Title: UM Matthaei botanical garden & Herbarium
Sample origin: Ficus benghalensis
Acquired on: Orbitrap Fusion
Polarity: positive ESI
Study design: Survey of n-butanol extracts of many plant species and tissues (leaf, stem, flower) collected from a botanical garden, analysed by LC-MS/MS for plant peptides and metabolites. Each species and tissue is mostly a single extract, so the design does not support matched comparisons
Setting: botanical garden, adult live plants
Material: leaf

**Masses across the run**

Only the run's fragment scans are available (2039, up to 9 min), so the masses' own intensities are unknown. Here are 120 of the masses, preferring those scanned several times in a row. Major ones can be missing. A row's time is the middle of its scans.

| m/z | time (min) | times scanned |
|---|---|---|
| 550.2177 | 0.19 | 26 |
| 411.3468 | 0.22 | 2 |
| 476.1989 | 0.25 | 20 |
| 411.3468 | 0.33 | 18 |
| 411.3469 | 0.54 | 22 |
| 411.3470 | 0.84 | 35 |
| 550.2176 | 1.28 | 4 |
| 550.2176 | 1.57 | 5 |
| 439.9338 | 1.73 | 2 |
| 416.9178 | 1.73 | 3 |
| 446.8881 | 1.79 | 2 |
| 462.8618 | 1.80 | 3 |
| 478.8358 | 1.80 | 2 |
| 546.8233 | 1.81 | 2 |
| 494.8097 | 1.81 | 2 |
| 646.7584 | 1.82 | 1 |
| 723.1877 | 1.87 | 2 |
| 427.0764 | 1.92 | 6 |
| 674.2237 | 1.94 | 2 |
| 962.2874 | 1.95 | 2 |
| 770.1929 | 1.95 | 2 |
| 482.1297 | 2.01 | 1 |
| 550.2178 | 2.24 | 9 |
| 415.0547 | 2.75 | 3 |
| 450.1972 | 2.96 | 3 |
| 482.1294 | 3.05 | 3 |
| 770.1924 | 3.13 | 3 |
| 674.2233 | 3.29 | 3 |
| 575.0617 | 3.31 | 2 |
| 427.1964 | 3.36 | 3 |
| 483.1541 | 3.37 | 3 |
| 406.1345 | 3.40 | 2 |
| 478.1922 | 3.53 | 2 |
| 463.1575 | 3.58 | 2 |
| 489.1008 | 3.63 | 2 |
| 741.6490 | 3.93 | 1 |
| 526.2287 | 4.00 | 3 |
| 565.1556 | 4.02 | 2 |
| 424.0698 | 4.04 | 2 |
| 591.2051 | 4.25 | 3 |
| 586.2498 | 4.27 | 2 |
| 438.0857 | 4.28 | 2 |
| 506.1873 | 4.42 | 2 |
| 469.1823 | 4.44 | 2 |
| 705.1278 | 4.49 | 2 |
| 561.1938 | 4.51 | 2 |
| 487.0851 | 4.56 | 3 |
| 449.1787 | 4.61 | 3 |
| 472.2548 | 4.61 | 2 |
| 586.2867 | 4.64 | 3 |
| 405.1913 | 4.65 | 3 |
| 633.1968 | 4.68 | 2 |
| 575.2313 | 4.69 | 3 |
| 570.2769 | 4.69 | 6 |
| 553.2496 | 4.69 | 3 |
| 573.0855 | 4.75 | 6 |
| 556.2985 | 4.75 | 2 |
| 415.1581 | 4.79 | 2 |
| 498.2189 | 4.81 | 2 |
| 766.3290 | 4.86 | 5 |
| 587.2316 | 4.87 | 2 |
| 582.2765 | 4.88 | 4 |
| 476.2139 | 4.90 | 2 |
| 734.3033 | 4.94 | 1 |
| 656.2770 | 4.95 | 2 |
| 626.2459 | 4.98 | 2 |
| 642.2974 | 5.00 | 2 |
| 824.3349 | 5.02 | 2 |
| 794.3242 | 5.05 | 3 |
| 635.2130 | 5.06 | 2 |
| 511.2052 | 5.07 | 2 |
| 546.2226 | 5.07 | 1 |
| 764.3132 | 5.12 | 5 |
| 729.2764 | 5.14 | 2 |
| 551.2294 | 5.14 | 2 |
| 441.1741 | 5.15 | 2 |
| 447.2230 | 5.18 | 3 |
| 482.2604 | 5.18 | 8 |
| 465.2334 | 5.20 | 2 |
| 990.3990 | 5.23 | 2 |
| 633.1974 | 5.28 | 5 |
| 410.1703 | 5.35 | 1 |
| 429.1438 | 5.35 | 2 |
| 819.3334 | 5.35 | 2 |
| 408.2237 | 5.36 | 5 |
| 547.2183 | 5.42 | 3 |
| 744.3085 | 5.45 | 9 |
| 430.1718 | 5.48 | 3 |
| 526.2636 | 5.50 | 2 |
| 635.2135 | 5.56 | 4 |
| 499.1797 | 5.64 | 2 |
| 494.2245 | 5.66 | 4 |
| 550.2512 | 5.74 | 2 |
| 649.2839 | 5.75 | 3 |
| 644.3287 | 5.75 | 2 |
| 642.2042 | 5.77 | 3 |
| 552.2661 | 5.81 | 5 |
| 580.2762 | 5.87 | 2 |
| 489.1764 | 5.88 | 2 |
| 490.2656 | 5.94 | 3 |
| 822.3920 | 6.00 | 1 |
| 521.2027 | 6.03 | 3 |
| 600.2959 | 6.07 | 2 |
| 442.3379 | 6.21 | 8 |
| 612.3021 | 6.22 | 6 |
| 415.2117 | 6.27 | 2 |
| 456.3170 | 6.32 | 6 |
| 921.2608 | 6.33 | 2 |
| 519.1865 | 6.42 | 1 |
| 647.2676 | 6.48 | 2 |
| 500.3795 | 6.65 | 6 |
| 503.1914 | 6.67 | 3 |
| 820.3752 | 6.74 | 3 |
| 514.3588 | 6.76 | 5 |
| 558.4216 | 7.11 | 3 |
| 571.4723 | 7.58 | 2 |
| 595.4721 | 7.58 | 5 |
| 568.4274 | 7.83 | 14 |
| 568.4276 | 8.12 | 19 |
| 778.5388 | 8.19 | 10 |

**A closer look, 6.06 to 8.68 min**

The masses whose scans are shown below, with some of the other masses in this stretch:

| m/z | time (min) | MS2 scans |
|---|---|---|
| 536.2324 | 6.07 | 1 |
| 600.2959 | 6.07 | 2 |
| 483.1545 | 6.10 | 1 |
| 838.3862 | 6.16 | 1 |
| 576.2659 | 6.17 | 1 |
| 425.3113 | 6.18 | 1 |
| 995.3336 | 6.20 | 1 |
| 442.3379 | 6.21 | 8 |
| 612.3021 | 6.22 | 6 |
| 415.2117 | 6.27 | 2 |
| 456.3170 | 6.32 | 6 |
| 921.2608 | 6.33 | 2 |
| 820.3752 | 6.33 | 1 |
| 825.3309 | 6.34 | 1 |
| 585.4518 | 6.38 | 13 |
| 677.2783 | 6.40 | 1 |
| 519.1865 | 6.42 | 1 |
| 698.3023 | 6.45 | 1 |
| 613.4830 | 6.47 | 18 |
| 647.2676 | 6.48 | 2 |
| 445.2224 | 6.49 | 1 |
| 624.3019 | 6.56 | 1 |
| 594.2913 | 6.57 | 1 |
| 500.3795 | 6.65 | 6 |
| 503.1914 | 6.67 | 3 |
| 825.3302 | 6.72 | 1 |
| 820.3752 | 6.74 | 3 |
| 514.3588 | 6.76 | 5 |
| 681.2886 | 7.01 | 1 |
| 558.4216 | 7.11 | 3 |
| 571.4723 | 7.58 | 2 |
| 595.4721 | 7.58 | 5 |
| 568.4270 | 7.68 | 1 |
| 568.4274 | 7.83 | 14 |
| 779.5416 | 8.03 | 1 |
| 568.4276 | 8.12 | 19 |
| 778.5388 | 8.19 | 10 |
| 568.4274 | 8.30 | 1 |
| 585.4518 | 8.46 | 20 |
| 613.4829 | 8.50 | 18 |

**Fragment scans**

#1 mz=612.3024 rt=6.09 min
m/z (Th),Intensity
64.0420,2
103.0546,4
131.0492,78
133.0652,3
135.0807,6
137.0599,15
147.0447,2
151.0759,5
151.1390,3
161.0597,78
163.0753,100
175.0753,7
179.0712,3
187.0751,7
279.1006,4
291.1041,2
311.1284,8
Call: Peaks explained: 311.1284 C19H19O4+, 187.0751 C12H11O2+, 163.0753 C10H11O2+, 161.0597 C10H9O2+, 137.0599 C8H9O2+, 131.0492 C9H7O+. C30H46NO12+; most likely C30H42O12 as [M+NH4]+. No structure assigned. Estimated probability 0.98.

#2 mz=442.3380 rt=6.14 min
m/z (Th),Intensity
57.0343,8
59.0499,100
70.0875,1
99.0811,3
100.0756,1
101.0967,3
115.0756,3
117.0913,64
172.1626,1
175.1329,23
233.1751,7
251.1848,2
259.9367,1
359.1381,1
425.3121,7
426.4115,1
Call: Likely PPG (7), CC(O)COC(C)COC(C)COC(C)COC(C)COC(C)COC(C)CO (C21H44O8, [M+NH4]+). Estimated probability 0.86. Likely class: Organooxygen compounds.
Chance of each structure for C21H44O8 [M+NH4]+: PPG (7), CC(O)COC(C)COC(C)COC(C)COC(C)COC(C)COC(C)CO: 0.86; CC(O)COCC(C)OCC(C)OCC(C)OCC(C)OCC(C)OCC(C)O: 0.03; not listed: 0.11

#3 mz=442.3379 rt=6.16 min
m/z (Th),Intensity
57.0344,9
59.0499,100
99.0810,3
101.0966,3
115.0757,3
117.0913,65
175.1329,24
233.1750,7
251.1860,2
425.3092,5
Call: Likely PPG (7), CC(O)COC(C)COC(C)COC(C)COC(C)COC(C)COC(C)CO (C21H44O8, [M+NH4]+). Estimated probability 0.86. Likely class: Organooxygen compounds.
Chance of each structure for C21H44O8 [M+NH4]+: PPG (7), CC(O)COC(C)COC(C)COC(C)COC(C)COC(C)COC(C)CO: 0.86; CC(O)COCC(C)OCC(C)OCC(C)OCC(C)OCC(C)OCC(C)O: 0.03; not listed: 0.11

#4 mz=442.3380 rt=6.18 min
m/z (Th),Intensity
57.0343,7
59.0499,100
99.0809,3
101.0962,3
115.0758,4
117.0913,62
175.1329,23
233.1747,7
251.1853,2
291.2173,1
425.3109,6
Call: Fragments: 175.1329 C9H19O3+, 117.0913 C6H13O2+, 59.0499 C3H7O+. Likely PPG (7), CC(O)COC(C)COC(C)COC(C)COC(C)COC(C)COC(C)CO (C21H44O8, [M+NH4]+). Estimated probability 0.86. Likely class: Organooxygen compounds.
Chance of each structure for C21H44O8 [M+NH4]+: PPG (7), CC(O)COC(C)COC(C)COC(C)COC(C)COC(C)COC(C)CO: 0.86; CC(O)COCC(C)OCC(C)OCC(C)OCC(C)OCC(C)OCC(C)O: 0.03; not listed: 0.11

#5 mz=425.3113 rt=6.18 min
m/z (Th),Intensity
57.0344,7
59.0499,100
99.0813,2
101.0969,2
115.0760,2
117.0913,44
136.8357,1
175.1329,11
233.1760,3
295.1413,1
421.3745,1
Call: Elutes with scan 2, and together they fit one molecule, C21H44O8, as [M+NH4]+ there and [M+H]+ here. Fragments: 175.1329 C9H19O3+, 117.0913 C6H13O2+, 59.0499 C3H7O+, 57.0344 C3H5O+. Level 2: PPG (7) | C21H44O8 | [M+H]+ | CC(O)COC(C)COC(C)COC(C)COC(C)COC(C)COC(C)CO

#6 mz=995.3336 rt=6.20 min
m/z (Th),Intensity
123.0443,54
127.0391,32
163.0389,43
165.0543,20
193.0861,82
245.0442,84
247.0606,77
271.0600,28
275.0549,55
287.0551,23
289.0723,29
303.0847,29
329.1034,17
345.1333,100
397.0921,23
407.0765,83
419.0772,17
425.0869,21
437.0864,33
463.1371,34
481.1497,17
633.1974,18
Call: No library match. No confident formula. Fragments with one fitting formula: 127.0391 C6H7O3+, 123.0443 C7H7O2+.

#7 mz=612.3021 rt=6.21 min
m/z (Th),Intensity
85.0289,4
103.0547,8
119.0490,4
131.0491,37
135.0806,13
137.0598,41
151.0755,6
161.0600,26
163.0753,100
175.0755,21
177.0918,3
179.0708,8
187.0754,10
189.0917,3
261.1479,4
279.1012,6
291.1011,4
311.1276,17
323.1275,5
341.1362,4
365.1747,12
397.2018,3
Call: Fragments: 163.0753 C10H11O2+, 137.0598 C8H9O2+, 131.0491 C9H7O+. C30H46NO12+; most likely C30H42O12 as [M+NH4]+. No structure assigned. Estimated probability 0.97.

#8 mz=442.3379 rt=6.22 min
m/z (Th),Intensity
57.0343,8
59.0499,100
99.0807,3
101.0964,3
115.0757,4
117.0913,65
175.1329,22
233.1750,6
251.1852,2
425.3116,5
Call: Fragments: 175.1329 C9H19O3+, 117.0913 C6H13O2+, 59.0499 C3H7O+. Likely PPG (7), CC(O)COC(C)COC(C)COC(C)COC(C)COC(C)COC(C)CO (C21H44O8, [M+NH4]+). Estimated probability 0.86. Likely class: Organooxygen compounds.
Chance of each structure for C21H44O8 [M+NH4]+: PPG (7), CC(O)COC(C)COC(C)COC(C)COC(C)COC(C)COC(C)CO: 0.86; CC(O)COCC(C)OCC(C)OCC(C)OCC(C)OCC(C)OCC(C)O: 0.03; not listed: 0.11

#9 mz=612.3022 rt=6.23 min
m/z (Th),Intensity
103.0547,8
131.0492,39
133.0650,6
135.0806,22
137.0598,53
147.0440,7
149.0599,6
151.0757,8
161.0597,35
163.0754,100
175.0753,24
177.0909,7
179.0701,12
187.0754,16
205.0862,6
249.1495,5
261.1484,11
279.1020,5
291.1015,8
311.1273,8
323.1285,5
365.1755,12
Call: Fragment formulas: 163.0754 C10H11O2+, 137.0598 C8H9O2+. C30H46NO12+; most likely C30H42O12 as [M+NH4]+. No structure assigned. Estimated probability 0.96.

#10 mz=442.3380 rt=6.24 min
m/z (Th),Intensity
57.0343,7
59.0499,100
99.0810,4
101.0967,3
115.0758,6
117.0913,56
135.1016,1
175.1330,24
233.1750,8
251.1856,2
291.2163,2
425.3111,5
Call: Fragment formulas: 117.0913 C6H13O2+, 59.0499 C3H7O+. Likely PPG (7), CC(O)COC(C)COC(C)COC(C)COC(C)COC(C)COC(C)CO (C21H44O8, [M+NH4]+). Estimated probability 0.86. Likely class: Organooxygen compounds.
Chance of each structure for C21H44O8 [M+NH4]+: PPG (7), CC(O)COC(C)COC(C)COC(C)COC(C)COC(C)COC(C)CO: 0.86; CC(O)COCC(C)OCC(C)OCC(C)OCC(C)OCC(C)OCC(C)O: 0.03; not listed: 0.11

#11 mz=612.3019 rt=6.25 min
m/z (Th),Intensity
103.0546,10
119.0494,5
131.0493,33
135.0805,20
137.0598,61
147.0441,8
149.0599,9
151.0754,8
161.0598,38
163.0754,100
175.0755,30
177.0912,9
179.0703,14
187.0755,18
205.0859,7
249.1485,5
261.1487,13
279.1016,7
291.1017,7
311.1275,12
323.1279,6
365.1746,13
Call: Peaks explained: 163.0754 C10H11O2+, 161.0598 C10H9O2+, 137.0598 C8H9O2+, 131.0493 C9H7O+. C30H46NO12+; most likely C30H42O12 as [M+NH4]+. No structure assigned. Estimated probability 0.95.

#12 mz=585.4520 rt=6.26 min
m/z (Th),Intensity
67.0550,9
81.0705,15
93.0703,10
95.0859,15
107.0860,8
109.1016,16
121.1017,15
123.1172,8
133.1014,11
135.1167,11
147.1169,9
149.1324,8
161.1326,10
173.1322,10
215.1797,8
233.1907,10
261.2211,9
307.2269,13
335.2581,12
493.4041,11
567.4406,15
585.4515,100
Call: Fragments: 121.1017 C9H13+, 109.1016 C8H13+, 95.0859 C7H11+. Tentative composition C37H61O5+.

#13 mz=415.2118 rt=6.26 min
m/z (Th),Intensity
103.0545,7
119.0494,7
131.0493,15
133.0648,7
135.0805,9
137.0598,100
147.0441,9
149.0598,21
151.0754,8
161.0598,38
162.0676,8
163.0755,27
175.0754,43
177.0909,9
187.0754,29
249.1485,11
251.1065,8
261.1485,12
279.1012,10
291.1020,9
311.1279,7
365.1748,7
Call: Fragment formulas: 187.0754 C12H11O2+, 175.0754 C11H11O2+, 161.0598 C10H9O2+, 137.0598 C8H9O2+. Ion formula C24H31O6+; adduct and structure open. Estimated probability 0.99.

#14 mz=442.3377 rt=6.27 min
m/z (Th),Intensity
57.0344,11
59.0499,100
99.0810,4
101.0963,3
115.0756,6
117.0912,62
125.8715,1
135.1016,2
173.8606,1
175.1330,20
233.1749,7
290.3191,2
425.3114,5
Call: Assigned product ions: 233.1749 C12H25O4+, 175.1330 C9H19O3+, 117.0912 C6H13O2+, 115.0756 C6H11O2+, 59.0499 C3H7O+, 57.0344 C3H5O+. Likely PPG (7), CC(O)COC(C)COC(C)COC(C)COC(C)COC(C)COC(C)CO (C21H44O8, [M+NH4]+). Estimated probability 0.86. Likely class: Organooxygen compounds.
Chance of each structure for C21H44O8 [M+NH4]+: PPG (7), CC(O)COC(C)COC(C)COC(C)COC(C)COC(C)COC(C)CO: 0.86; CC(O)COCC(C)OCC(C)OCC(C)OCC(C)OCC(C)OCC(C)O: 0.03; not listed: 0.11

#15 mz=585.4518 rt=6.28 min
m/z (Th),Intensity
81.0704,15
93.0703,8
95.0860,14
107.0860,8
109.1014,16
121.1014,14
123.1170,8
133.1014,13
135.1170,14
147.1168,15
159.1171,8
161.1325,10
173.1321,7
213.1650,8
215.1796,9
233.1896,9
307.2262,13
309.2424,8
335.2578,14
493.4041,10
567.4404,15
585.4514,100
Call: Fragment formulas: 109.1014 C8H13+, 81.0704 C6H9+. C37H61O5+; most likely C37H60O5 as [M+H]+. No structure assigned. Estimated probability 0.72.

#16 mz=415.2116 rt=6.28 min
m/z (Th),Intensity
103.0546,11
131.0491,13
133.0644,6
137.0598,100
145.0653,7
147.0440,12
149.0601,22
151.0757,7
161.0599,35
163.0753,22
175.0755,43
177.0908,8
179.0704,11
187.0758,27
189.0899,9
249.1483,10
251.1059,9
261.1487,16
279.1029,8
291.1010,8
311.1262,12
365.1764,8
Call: Fragment formulas: 187.0758 C12H11O2+, 175.0755 C11H11O2+, 163.0753 C10H11O2+, 161.0599 C10H9O2+, 149.0601 C9H9O2+, 137.0598 C8H9O2+. C24H31O6+; most likely C24H30O6 as [M+H]+. No structure assigned. Estimated probability 0.71.
Chance of each structure for C24H30O6 [M+H]+: CCCCOCC=Cc1cc(OC)c2c(c1)C(CO)C(c1ccc(O)c(OC)c1)O2: 0.13; not listed: 0.87

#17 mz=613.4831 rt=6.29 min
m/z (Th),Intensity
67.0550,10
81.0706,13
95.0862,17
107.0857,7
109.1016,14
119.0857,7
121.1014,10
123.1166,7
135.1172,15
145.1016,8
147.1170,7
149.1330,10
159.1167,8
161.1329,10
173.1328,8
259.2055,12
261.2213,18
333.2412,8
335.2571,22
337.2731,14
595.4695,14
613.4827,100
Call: Assigned ions: 261.2213 C18H29O+, 135.1172 C10H15+, 95.0862 C7H11+. Ion formula C39H65O5+; adduct and structure open. Estimated probability 1.00. Likely class: Glycerolipids.

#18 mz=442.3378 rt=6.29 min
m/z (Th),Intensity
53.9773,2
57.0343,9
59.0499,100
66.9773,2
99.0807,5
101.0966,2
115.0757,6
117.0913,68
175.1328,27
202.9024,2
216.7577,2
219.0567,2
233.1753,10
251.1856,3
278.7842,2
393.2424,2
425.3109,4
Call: Fragment formulas: 233.1753 C12H25O4+, 175.1328 C9H19O3+, 117.0913 C6H13O2+, 115.0757 C6H11O2+, 59.0499 C3H7O+, 57.0343 C3H5O+. Likely PPG (7), CC(O)COC(C)COC(C)COC(C)COC(C)COC(C)COC(C)CO (C21H44O8, [M+NH4]+). Estimated probability 0.86.
Chance of each structure for C21H44O8 [M+NH4]+: PPG (7), CC(O)COC(C)COC(C)COC(C)COC(C)COC(C)COC(C)CO: 0.86; CC(O)COCC(C)OCC(C)OCC(C)OCC(C)OCC(C)OCC(C)O: 0.03; not listed: 0.11

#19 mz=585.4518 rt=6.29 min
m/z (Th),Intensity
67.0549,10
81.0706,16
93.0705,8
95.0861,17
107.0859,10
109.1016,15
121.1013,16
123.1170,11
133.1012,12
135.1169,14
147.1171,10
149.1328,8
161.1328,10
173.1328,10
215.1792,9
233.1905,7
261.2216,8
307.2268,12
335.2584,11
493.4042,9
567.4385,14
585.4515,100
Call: Assigned product ions: 121.1013 C9H13+, 109.1016 C8H13+, 95.0861 C7H11+, 81.0706 C6H9+. Tentative composition C37H61O5+.

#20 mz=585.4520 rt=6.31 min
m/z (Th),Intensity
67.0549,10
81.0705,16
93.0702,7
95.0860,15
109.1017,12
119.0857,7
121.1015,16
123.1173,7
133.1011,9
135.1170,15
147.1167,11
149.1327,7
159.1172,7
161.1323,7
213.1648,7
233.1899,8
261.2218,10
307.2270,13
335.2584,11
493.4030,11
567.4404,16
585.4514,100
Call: Fragment formulas: 567.4404 C37H59O4+, 121.1015 C9H13+, 81.0705 C6H9+. Tentative composition C37H61O5+.

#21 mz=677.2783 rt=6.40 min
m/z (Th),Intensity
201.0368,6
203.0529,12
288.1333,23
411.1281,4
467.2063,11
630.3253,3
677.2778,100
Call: Fragments: 411.1281 C19H23O10+, 203.0529 C6H12NaO6+, 201.0368 C6H10NaO6+. C32H46NaO14+; most likely C32H46O14 as [M+Na]+. No structure assigned. Estimated probability 0.97.

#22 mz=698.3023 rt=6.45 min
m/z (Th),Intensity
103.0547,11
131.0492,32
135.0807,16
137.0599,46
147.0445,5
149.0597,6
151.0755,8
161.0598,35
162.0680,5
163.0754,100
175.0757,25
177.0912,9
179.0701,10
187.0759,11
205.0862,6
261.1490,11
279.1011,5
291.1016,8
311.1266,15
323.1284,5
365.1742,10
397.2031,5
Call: Peaks explained: 163.0754 C10H11O2+, 161.0598 C10H9O2+, 137.0599 C8H9O2+. C33H48NO15+; most likely C33H44O15 as [M+NH4]+. No structure assigned. Estimated probability 0.74.

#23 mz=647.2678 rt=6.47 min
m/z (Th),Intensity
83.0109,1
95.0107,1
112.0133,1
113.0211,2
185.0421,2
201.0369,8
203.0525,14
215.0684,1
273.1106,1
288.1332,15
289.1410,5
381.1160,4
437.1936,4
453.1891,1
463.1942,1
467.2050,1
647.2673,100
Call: Peaks explained: 289.1410 C15H22NaO4+, 203.0525 C6H12NaO6+, 201.0369 C6H10NaO6+. C31H44NaO13+; most likely C31H44O13 as [M+Na]+. No structure assigned. Estimated probability 0.97. Likely class: Phenols.

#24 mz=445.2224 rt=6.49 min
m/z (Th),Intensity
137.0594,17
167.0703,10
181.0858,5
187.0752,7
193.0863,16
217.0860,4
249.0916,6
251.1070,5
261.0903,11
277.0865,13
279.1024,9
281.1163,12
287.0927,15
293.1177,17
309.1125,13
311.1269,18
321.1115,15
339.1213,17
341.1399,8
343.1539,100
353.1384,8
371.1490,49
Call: Assigned product ions: 371.1490 C21H23O6+, 343.1539 C20H23O5+. C25H33O7+; most likely C25H32O7 as [M+H]+. No structure assigned. Estimated probability 0.75. Likely class: Prenol lipids.
Chance of each structure for C25H32O7 [M+H]+: C=C(C)C1CC2=C(C(=O)OC)C(OC(C)CC)C(=O)C=C(C)CC3C=C(C(=O)O3)C(C1)O2: 0.38; not listed: 0.62

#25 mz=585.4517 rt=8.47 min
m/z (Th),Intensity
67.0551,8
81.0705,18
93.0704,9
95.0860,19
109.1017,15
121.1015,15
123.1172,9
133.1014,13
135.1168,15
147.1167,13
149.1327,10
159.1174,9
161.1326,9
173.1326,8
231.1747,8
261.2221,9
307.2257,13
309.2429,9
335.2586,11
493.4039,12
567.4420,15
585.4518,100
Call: Assigned ions: 567.4420 C37H59O4+, 95.0860 C7H11+, 81.0705 C6H9+. Tentative composition C37H61O5+.

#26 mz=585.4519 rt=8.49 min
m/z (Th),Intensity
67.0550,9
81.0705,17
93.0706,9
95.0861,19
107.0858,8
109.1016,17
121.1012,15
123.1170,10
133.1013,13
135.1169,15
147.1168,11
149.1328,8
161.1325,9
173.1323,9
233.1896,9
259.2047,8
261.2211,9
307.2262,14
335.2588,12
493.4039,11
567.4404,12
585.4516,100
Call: Fragments: 307.2262 C19H31O3+, 135.1169 C10H15+, 121.1012 C9H13+, 109.1016 C8H13+, 95.0861 C7H11+, 81.0705 C6H9+. Tentative composition C37H61O5+.

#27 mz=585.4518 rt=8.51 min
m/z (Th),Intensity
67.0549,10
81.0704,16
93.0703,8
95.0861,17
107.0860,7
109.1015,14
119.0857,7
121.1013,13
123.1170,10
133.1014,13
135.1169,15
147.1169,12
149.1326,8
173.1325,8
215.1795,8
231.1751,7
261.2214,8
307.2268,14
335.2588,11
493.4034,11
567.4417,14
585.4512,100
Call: Assigned ions: 567.4417 C37H59O4+, 307.2268 C19H31O3+, 135.1169 C10H15+, 109.1015 C8H13+, 95.0861 C7H11+, 81.0704 C6H9+. Tentative composition C37H61O5+.

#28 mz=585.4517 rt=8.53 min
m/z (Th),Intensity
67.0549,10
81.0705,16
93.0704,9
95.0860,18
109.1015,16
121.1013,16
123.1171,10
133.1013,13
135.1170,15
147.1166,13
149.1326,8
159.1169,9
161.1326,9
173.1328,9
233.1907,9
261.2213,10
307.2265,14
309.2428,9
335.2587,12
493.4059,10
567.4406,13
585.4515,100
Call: Peaks explained: 121.1013 C9H13+, 109.1015 C8H13+, 95.0860 C7H11+, 81.0705 C6H9+. Tentative composition C37H61O5+.

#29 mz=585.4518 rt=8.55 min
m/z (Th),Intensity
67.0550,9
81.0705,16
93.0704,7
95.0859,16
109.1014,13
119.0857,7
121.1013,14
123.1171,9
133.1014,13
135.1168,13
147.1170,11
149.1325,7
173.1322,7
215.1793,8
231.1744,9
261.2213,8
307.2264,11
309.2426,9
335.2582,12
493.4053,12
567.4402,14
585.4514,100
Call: Assigned ions: 567.4402 C37H59O4+, 135.1168 C10H15+, 121.1013 C9H13+, 109.1014 C8H13+, 95.0859 C7H11+, 81.0705 C6H9+. Tentative composition C37H61O5+.

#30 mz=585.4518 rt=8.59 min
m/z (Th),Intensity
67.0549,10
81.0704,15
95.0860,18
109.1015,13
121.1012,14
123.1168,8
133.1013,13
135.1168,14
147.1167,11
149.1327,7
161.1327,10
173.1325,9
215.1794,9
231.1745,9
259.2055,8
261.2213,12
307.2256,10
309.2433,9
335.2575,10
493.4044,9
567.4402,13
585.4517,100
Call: Assigned product ions: 135.1168 C10H15+, 133.1013 C10H13+, 121.1012 C9H13+, 109.1015 C8H13+, 95.0860 C7H11+, 81.0704 C6H9+. Tentative composition C37H61O5+.

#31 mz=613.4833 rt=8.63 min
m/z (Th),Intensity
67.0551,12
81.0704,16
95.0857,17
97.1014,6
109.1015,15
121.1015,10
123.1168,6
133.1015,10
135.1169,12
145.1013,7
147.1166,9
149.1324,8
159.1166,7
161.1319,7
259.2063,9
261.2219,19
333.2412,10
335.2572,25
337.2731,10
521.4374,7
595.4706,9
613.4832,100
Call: Assigned product ions: 261.2219 C18H29O+, 135.1169 C10H15+, 109.1015 C8H13+, 95.0857 C7H11+, 81.0704 C6H9+, 67.0551 C5H7+. Ion formula C39H65O5+; adduct and structure open. Estimated probability 1.00.

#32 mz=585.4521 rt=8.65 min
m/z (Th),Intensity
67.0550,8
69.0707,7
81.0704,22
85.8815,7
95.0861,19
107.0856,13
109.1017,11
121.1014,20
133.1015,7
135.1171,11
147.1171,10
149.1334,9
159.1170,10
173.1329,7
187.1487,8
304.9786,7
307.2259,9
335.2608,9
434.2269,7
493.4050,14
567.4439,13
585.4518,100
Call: Assigned ions: 121.1014 C9H13+, 95.0861 C7H11+, 81.0704 C6H9+. Tentative composition C37H61O5+.

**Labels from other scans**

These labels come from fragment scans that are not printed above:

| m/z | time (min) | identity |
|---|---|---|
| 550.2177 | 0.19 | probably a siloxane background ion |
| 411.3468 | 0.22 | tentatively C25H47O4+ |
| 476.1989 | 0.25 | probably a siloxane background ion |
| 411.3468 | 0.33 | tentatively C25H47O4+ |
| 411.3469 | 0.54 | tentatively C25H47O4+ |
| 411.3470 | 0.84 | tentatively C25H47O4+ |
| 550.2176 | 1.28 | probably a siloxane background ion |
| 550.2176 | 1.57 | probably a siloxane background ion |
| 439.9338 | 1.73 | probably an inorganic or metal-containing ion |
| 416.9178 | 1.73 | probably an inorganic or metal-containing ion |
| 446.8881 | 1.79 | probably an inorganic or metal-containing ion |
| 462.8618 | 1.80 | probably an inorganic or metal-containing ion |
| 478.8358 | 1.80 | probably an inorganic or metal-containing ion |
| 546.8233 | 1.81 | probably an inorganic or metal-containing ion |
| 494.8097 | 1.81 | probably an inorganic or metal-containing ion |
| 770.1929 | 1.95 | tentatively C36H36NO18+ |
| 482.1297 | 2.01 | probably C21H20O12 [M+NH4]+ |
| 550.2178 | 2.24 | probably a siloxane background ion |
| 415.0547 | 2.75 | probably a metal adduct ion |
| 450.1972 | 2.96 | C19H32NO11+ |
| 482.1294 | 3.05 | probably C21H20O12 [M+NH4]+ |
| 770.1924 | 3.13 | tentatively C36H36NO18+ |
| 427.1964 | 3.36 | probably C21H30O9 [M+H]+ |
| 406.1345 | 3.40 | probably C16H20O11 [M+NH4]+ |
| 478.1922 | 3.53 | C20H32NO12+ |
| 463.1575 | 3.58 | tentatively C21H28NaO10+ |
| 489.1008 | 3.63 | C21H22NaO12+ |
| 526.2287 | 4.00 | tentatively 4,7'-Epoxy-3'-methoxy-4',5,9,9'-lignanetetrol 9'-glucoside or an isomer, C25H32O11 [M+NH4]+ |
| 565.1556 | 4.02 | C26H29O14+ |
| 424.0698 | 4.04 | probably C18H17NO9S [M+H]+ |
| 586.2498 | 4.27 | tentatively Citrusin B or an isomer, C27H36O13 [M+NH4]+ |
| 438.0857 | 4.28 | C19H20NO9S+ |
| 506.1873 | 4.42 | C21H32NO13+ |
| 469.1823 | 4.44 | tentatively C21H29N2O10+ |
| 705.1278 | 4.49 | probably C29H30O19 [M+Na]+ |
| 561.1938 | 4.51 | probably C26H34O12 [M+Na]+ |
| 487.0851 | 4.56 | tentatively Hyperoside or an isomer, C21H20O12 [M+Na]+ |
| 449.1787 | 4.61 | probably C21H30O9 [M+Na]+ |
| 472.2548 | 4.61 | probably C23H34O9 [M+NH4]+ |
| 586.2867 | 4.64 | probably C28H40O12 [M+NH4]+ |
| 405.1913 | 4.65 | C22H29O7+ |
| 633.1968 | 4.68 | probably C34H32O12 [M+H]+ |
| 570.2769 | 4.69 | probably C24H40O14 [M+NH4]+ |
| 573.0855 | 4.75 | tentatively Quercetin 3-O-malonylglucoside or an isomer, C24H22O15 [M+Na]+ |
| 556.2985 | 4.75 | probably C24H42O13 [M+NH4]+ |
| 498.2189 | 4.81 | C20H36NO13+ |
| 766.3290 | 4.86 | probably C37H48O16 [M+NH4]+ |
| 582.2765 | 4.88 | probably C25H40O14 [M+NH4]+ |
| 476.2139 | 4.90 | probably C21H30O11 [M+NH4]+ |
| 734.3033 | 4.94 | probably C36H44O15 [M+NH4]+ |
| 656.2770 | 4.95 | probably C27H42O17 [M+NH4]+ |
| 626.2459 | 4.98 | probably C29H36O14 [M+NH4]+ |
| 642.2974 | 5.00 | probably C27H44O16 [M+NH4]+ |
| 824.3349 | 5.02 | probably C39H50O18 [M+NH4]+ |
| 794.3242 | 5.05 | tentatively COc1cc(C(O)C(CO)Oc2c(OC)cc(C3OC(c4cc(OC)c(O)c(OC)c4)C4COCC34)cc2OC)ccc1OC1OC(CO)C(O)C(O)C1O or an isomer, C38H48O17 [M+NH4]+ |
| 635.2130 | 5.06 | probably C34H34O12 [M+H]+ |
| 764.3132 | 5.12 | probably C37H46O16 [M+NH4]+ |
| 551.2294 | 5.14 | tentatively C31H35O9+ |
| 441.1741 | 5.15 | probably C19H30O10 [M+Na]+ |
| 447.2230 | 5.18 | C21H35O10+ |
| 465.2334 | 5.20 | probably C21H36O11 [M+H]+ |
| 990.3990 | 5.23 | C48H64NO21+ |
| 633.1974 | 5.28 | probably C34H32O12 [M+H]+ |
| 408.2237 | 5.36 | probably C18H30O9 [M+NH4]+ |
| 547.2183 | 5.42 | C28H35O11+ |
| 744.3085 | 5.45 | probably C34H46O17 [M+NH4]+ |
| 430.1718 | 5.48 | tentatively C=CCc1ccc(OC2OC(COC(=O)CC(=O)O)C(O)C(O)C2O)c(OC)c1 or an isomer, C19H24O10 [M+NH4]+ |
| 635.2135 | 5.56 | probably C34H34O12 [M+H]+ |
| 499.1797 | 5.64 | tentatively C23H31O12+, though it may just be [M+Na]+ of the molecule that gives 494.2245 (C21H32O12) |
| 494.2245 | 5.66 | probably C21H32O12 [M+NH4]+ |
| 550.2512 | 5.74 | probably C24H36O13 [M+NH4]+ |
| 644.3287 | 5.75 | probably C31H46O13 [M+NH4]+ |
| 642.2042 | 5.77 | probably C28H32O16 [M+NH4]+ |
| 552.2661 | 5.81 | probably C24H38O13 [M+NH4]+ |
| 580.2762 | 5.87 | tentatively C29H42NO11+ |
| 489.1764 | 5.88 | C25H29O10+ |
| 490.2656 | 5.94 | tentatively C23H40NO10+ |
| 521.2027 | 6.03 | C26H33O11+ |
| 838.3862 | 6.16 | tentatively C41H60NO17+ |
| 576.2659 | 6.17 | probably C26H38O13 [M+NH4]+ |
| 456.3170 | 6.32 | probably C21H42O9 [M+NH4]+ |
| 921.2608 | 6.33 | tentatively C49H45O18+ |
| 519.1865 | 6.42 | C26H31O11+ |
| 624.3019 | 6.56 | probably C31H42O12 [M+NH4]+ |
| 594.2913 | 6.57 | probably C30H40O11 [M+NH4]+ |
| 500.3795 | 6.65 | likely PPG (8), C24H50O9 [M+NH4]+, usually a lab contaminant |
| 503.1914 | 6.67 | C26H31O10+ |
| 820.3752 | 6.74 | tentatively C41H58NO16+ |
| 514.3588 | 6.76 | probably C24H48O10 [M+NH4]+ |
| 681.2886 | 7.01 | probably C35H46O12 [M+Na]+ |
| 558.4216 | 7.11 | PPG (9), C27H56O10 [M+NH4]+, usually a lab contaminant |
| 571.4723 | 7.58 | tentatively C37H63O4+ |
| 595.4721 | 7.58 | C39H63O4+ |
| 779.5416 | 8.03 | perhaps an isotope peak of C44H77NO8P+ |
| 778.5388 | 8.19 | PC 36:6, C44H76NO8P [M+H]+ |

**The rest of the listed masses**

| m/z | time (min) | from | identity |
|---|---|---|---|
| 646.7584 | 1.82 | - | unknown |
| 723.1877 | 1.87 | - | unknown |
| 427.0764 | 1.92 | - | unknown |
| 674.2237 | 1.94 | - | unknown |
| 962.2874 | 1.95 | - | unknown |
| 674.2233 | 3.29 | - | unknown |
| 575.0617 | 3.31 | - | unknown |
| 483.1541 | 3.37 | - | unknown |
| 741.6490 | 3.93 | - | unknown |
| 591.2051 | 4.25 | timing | probably [M+Na]+ of the molecule that gives 586.2498 (tentatively Citrusin B or an isomer) |
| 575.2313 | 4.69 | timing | probably [M+Na]+ of the molecule that gives 570.2769 (C24H40O14) |
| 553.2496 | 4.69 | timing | probably [M+H]+ of the molecule that gives 570.2769 (C24H40O14) |
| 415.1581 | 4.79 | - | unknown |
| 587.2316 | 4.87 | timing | probably [M+Na]+ of the molecule that gives 582.2765 (C25H40O14) |
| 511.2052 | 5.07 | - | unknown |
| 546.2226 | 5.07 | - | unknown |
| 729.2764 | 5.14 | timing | probably [M+H-H2O]+ of the molecule that gives 764.3132 (C37H46O16) |
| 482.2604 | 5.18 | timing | probably [M+NH4]+ of the molecule that gives 465.2334 (C21H36O11) |
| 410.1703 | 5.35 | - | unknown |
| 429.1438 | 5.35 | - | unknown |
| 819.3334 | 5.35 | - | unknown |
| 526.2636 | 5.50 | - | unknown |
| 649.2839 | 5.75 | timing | probably [M+Na]+ of the molecule that gives 644.3287 (C31H46O13) |
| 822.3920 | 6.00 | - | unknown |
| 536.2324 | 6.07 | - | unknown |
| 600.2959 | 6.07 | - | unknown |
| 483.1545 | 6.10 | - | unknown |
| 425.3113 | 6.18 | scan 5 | putatively PPG (7), C21H44O8 [M+H]+, usually a lab contaminant |
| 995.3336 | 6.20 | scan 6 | unknown |
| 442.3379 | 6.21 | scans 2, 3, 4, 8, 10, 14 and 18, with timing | probably [M+NH4]+ of the molecule that gives 425.3113 (putatively PPG (7)), usually a lab contaminant |
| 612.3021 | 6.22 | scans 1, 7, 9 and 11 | probably C30H42O12 [M+NH4]+ |
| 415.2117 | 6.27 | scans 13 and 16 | probably C24H30O6 [M+H]+ |
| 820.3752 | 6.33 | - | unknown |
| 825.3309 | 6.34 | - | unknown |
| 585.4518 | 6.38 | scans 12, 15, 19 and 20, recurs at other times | probably C37H60O5 [M+H]+ (perhaps background, or a peak's tail) |
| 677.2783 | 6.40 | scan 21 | probably C32H46O14 [M+Na]+ |
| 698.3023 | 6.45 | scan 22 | probably C33H44O15 [M+NH4]+ |
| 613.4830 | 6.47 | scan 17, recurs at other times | C39H65O5+ (perhaps background, or a peak's tail) |
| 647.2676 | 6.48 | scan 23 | probably C31H44O13 [M+Na]+ |
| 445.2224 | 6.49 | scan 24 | probably C25H32O7 [M+H]+ |
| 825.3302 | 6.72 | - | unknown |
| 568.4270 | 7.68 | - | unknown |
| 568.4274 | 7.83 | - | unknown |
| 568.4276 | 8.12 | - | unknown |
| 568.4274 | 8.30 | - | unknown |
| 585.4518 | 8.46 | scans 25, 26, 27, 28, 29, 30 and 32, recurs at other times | tentatively C37H61O5+ (perhaps background, or a peak's tail) |
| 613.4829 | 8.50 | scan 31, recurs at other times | C39H65O5+ (perhaps background, or a peak's tail) |

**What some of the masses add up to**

- At 4.27 min, 2 masses probably come from one molecule, tentatively Citrusin B or an isomer (C27H36O13): 586.2498 [M+NH4]+ and 591.2051 [M+Na]+.
- At 4.69 min, 3 masses probably come from one molecule, C24H40O14: 570.2769 [M+NH4]+, 553.2496 [M+H]+ and 575.2313 [M+Na]+.
- At 4.88 min, 2 masses probably come from one molecule, C25H40O14: 582.2765 [M+NH4]+ and 587.2316 [M+Na]+.
- At 5.12 min, 2 masses probably come from one molecule, C37H46O16: 764.3132 [M+NH4]+ and 729.2764 [M+H-H2O]+.
- At 5.20 min, 2 masses probably come from one molecule, C21H36O11: 465.2334 [M+H]+ and 482.2604 [M+NH4]+.
- At 5.75 min, 2 masses probably come from one molecule, C31H46O13: 644.3287 [M+NH4]+ and 649.2839 [M+Na]+.
- At 6.18 min, 2 masses probably come from one molecule, putatively PPG (7) (C21H44O8), usually a lab contaminant: 425.3113 [M+H]+ and 442.3379 [M+NH4]+.